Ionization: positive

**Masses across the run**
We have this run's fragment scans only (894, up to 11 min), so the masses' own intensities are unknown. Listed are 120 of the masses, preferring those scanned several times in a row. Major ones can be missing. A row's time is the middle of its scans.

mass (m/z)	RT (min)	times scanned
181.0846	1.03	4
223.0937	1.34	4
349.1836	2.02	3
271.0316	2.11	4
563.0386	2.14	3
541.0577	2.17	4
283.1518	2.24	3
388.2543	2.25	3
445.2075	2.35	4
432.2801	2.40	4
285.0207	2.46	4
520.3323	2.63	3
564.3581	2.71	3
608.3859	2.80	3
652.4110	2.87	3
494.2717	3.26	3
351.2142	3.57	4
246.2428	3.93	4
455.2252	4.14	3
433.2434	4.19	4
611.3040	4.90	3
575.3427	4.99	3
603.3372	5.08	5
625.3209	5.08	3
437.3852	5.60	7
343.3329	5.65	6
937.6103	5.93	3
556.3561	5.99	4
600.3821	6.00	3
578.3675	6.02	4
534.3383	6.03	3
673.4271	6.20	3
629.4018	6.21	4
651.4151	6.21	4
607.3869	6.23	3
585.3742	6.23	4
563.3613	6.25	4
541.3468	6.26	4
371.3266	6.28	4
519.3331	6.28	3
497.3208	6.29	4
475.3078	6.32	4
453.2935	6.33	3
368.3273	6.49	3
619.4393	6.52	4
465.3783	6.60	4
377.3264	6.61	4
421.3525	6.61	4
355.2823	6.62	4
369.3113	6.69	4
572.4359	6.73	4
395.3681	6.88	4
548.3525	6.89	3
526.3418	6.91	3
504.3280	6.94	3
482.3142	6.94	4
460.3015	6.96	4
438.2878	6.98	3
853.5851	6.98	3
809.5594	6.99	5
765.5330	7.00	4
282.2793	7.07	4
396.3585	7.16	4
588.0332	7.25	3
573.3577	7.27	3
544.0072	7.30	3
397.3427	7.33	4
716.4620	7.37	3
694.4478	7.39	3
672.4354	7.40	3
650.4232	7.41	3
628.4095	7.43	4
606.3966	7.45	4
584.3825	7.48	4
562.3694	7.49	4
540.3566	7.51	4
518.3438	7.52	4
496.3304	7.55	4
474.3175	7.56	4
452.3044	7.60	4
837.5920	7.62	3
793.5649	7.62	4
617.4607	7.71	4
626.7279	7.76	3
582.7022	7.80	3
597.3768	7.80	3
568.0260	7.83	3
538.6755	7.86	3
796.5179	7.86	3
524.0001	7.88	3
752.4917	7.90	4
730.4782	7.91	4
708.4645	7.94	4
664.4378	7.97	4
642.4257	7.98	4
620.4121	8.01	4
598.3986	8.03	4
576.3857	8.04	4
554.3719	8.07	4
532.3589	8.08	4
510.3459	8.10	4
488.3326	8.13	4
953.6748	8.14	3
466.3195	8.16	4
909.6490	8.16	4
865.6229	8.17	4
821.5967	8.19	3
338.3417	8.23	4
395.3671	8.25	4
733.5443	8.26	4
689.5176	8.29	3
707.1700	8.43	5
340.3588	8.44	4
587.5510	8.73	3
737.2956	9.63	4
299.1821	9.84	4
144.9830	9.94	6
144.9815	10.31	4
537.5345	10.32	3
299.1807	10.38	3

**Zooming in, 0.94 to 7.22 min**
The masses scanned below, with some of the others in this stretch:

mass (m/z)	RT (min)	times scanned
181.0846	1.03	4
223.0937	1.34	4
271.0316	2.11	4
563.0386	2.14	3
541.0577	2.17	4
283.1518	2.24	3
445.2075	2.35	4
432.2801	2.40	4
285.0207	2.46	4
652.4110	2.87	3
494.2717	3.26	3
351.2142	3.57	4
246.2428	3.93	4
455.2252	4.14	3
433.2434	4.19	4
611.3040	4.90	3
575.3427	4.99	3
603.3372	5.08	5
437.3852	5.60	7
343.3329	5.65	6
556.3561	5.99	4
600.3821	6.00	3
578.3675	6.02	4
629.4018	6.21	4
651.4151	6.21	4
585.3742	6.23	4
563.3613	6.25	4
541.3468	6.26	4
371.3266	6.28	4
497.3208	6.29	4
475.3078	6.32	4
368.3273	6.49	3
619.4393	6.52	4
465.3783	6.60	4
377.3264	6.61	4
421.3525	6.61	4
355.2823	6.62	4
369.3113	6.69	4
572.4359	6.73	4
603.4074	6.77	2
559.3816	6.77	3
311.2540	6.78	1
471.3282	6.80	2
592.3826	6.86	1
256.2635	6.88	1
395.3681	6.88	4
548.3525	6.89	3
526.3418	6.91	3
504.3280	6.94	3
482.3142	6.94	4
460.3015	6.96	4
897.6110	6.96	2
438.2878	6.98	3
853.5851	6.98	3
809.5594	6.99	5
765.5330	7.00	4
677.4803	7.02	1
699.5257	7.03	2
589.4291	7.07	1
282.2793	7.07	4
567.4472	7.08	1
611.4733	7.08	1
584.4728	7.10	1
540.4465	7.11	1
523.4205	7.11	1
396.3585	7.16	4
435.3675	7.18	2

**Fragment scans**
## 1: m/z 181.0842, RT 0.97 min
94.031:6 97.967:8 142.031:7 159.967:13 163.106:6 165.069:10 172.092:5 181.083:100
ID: Best ion formula, uncertain: C8H14NaO3+. A better scan would help confirm this.

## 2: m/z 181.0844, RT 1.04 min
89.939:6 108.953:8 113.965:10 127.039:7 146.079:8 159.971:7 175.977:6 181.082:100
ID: Best ion formula, uncertain: C8H14NaO3+. A better scan would help confirm this.

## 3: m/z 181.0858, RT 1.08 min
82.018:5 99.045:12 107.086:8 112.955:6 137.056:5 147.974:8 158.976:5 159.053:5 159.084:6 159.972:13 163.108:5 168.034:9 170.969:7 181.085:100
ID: Best ion formula, uncertain: C10H13O3+. A better scan would help confirm this.

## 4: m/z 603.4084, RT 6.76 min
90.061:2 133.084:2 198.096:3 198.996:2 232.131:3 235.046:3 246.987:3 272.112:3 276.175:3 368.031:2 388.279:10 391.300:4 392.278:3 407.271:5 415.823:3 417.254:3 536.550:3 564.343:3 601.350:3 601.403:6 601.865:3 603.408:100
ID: Best ion formula, uncertain: C30H60NaO10+. Another ion of the same compound would help confirm this.

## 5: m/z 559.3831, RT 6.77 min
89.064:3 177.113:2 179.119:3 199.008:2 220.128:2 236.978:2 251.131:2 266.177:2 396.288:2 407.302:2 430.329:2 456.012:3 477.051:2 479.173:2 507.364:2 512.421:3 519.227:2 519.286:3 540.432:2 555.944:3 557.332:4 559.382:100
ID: Best ion formula, uncertain: C28H56NaO9+. A better scan would help confirm this.

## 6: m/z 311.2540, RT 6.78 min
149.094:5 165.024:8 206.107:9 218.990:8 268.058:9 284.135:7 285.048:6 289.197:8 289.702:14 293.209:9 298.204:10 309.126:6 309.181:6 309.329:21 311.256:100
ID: Best ion formula, uncertain: C17H36NaO3+. Another ion of the same compound would help confirm this.

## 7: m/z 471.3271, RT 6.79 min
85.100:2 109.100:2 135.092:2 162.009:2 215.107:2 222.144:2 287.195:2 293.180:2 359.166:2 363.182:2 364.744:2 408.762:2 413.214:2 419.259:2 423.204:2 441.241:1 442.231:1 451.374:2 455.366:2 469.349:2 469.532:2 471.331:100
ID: Best ion formula, uncertain: C24H48NaO7+. Another ion of the same compound would help confirm this.

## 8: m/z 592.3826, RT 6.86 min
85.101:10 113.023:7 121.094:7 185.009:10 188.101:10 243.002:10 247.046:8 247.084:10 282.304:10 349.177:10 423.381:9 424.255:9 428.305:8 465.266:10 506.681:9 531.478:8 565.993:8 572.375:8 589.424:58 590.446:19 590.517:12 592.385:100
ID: Losses from the precursor: HF to 572.375. Small ions: 113.023 C5H5O3+, 85.101 C6H13+.

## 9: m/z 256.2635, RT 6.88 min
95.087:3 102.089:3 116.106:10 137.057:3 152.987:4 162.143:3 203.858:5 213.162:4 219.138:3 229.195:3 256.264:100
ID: Best ion formula, uncertain: C16H34NO+. A better scan would help confirm this.

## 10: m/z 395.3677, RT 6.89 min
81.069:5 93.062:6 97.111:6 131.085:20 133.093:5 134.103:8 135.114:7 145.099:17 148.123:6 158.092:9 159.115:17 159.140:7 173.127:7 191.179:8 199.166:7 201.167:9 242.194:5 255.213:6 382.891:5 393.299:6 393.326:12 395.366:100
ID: Best ion formula, uncertain: C29H47+. A better scan would help confirm this.

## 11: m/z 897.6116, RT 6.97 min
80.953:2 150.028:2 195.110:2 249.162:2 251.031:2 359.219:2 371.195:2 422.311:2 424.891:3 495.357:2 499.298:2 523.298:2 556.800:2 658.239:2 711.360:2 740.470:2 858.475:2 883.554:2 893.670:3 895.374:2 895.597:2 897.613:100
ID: Best ion formula, uncertain: C44H90NaO16+. Another ion of the same compound would help confirm this.

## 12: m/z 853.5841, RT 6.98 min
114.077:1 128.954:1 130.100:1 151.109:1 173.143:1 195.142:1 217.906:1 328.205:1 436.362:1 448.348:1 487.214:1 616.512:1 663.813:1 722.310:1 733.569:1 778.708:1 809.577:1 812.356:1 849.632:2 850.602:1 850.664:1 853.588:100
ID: Best ion formula, uncertain: C42H86NaO15+. Another ion of the same compound would help confirm this.

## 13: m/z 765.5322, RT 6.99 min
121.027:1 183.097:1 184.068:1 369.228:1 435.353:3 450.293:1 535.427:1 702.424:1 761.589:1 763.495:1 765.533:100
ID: Best ion formula, uncertain: C38H78NaO13+. Another ion of the same compound would help confirm this.

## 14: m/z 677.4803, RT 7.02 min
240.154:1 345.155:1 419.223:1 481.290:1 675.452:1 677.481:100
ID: Best ion formula, uncertain: C34H70NaO11+. Another ion of the same compound would help confirm this.

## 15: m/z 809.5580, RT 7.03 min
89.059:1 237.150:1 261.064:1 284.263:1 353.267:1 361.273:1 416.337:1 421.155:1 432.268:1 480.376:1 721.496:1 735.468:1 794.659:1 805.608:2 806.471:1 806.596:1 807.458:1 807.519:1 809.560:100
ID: Best ion formula, uncertain: C40H82NaO14+. Another ion of the same compound would help confirm this.

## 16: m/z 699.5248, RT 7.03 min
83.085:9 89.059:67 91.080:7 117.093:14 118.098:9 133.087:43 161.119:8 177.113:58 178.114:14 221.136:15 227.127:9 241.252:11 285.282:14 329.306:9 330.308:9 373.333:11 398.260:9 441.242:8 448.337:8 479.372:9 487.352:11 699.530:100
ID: Small ions: 89.059 C4H9O2+, 83.085 C6H11+. Often a marker: 89.059 (polyethylene glycol unit); isomers are possible.

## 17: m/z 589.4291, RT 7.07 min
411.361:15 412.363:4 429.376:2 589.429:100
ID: Best ion formula, uncertain: C30H62NaO9+. Another ion of the same compound would help confirm this.

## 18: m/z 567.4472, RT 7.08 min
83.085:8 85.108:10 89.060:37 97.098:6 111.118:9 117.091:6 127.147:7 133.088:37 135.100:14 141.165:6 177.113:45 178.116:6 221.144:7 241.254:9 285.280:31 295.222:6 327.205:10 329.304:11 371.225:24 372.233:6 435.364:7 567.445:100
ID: Best ion formula, uncertain: C30H63O9+. A better scan would help confirm this.

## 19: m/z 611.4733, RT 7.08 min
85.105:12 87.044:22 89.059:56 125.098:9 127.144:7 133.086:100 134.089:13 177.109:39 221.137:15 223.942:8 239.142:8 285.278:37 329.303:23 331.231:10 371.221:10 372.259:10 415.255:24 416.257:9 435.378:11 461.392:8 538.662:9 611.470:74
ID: C32H67O10+; most likely C32H66O10 as [M+H]+. No structure assigned. Class: Organooxygen compounds.
Annotated peaks:
87.044 C4H7O2+
89.059 C4H9O2+
133.086 C6H13O3+
221.137 C10H21O5+
239.142 C17H19O+
285.278 C18H37O2+
329.303 C20H41O3+
415.255 C18H39O10+
611.470 C32H67O10+ (precursor)
Chance of each structure for C32H66O10 [M+H]+:
CCCCCCCCCCCCCCOCCOCCOCCOCCOCCOCCOCCOCCOCCO (38%)
CC(C)(C)OCCCCCCCCCCCCOCCOCCOCCOCCOCCOCCOCCOCCO (7%)
CCCCCCCCCCCCOCCCCOCCOCCOCCOCCOCCOCCOCCOCCO (5%)
not listed (50%)

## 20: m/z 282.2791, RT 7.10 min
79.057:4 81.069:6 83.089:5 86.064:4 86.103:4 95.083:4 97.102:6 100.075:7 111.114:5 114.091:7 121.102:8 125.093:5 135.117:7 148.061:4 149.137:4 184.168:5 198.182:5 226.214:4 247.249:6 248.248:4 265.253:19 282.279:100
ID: C18H36NO+; most likely C18H35NO as [M+H]+. No structure assigned.

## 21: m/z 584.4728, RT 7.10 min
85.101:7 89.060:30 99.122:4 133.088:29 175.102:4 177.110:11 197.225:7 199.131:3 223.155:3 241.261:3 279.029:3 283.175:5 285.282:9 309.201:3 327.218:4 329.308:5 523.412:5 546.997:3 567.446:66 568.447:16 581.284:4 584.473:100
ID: Best ion formula, uncertain: C30H66NO9+. A better scan would help confirm this.
Annotated peaks:
85.101 C6H13+
89.060 C4H9O2+
283.175 C12H27O7+
567.446 C30H63O9+ (loss of NH3)
584.473 C30H66NO9+ (precursor)

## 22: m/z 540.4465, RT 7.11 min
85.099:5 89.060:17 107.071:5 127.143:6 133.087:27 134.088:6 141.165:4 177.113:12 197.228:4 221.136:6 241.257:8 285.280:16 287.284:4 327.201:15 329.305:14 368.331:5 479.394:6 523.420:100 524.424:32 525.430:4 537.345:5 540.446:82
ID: Best ion formula, uncertain: C28H62NO8+. A better scan would help confirm this.
Annotated peaks:
107.071 C4H11O3+
285.280 C18H37O2+
327.201 C14H31O8+
479.394 C26H55O7+ (loss of C2H7NO)
523.420 C28H59O8+ (loss of NH3)
540.446 C28H62NO8+ (precursor)
Chance of each structure for C28H58O8 [M+NH4]+:
CCCCCCCCCCCCCCOCCOCCOCCOCCOCCOCCOCCO (24%)
not listed (76%)

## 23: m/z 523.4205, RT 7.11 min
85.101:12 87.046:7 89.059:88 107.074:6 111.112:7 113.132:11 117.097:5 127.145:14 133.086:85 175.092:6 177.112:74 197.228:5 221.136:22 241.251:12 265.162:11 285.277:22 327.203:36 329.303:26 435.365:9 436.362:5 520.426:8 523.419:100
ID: Best ion formula, uncertain: C28H59O8+. A better scan would help confirm this.
Annotated peaks:
85.101 C6H13+
113.132 C8H17+
523.419 C28H59O8+ (precursor)
Chance of each structure for C28H58O8 [M+H]+:
CCCCCCCCCCCCCCOCCOCCOCCOCCOCCOCCOCCO (31%)
CCCCCCCCOCCOCCOCCOCCOCCOCCOCCOCCCCCC (3%)
CC(C)(C)OCCCCCCCCCCCCOCCOCCOCCOCCOCCOCCO (3%)
not listed (63%)

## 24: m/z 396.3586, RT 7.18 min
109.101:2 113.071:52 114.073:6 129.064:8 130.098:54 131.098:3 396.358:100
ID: C23H46N3O2+; most likely C23H45N3O2 as [M+H]+. No structure assigned.
Annotated peaks:
113.071 C5H9N2O+
130.098 C5H12N3O+
396.358 C23H46N3O2+ (precursor)
Chance of each structure for C23H45N3O2 [M+H]+:
CCCCCCCCCCCCCCCCCC(=O)NCCN1CCNC1=O (in silico) (20%)
not listed (80%)

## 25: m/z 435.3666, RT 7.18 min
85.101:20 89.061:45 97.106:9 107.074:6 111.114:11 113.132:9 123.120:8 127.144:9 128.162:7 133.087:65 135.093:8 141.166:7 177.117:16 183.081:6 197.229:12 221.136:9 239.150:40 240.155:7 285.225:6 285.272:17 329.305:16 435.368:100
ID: Composition C24H51O6+; not identified further. A better scan would help confirm this.

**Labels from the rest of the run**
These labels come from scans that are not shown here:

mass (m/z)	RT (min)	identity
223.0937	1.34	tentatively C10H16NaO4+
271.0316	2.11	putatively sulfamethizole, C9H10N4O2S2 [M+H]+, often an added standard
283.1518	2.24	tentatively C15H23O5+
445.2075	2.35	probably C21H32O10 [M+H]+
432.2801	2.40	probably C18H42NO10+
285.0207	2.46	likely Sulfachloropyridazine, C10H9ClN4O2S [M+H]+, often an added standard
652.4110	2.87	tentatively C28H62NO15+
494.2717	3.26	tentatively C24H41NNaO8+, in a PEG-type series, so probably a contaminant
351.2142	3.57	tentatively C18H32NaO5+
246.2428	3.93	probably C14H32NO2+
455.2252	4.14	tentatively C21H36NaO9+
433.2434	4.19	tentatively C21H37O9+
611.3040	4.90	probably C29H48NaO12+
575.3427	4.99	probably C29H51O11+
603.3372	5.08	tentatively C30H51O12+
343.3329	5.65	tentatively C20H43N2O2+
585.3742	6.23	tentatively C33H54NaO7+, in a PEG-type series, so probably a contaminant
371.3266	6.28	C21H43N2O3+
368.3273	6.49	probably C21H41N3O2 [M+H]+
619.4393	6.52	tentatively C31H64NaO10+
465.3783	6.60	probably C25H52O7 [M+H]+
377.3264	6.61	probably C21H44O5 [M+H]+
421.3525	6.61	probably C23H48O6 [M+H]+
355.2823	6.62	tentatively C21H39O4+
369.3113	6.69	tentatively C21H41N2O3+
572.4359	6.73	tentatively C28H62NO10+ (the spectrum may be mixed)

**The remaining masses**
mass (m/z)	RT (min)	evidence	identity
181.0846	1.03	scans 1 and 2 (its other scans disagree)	tentatively C8H14NaO3+
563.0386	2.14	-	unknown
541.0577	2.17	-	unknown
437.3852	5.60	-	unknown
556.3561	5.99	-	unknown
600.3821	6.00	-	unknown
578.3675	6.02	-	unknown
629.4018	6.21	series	likely an ethoxylated polymer, in a series with steps of C2H4O
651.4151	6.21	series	likely an ethoxylated polymer, in a series with steps of C2H4O
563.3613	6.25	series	likely an ethoxylated polymer, in a series with steps of C2H4O
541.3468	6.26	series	likely an ethoxylated polymer, in a series with steps of C2H4O
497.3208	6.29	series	likely an ethoxylated polymer, in a series with steps of C2H4O
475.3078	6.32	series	likely an ethoxylated polymer, in a series with steps of C2H4O
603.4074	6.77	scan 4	tentatively C30H60NaO10+
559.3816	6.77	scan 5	tentatively C28H56NaO9+
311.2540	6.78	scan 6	tentatively C17H36NaO3+
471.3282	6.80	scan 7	tentatively C24H48NaO7+
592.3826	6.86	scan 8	unknown
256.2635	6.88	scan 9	tentatively C16H34NO+
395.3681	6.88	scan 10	tentatively C29H47+
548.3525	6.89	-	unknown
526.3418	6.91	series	likely an ethoxylated polymer, in a series with steps of C2H4O
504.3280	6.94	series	likely an ethoxylated polymer, in a series with steps of C2H4O
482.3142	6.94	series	likely an ethoxylated polymer, in a series with steps of C2H4O
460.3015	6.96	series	likely an ethoxylated polymer, in a series with steps of C2H4O
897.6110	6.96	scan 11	tentatively C44H90NaO16+
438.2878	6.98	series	likely an ethoxylated polymer, in a series with steps of C2H4O
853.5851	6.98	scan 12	tentatively C42H86NaO15+
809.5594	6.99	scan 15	tentatively C40H82NaO14+
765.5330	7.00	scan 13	tentatively C38H78NaO13+
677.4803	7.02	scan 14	tentatively C34H70NaO11+
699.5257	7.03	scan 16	unknown
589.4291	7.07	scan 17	tentatively C30H62NaO9+
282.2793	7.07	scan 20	probably C18H35NO [M+H]+
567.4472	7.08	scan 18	tentatively C30H63O9+
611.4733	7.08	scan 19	probably C32H66O10 [M+H]+
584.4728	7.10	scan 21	tentatively C30H66NO9+
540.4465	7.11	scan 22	tentatively C28H62NO8+
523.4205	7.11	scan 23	tentatively C28H59O8+
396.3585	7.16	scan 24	probably C23H45N3O2 [M+H]+
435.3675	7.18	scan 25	probably C24H51O6+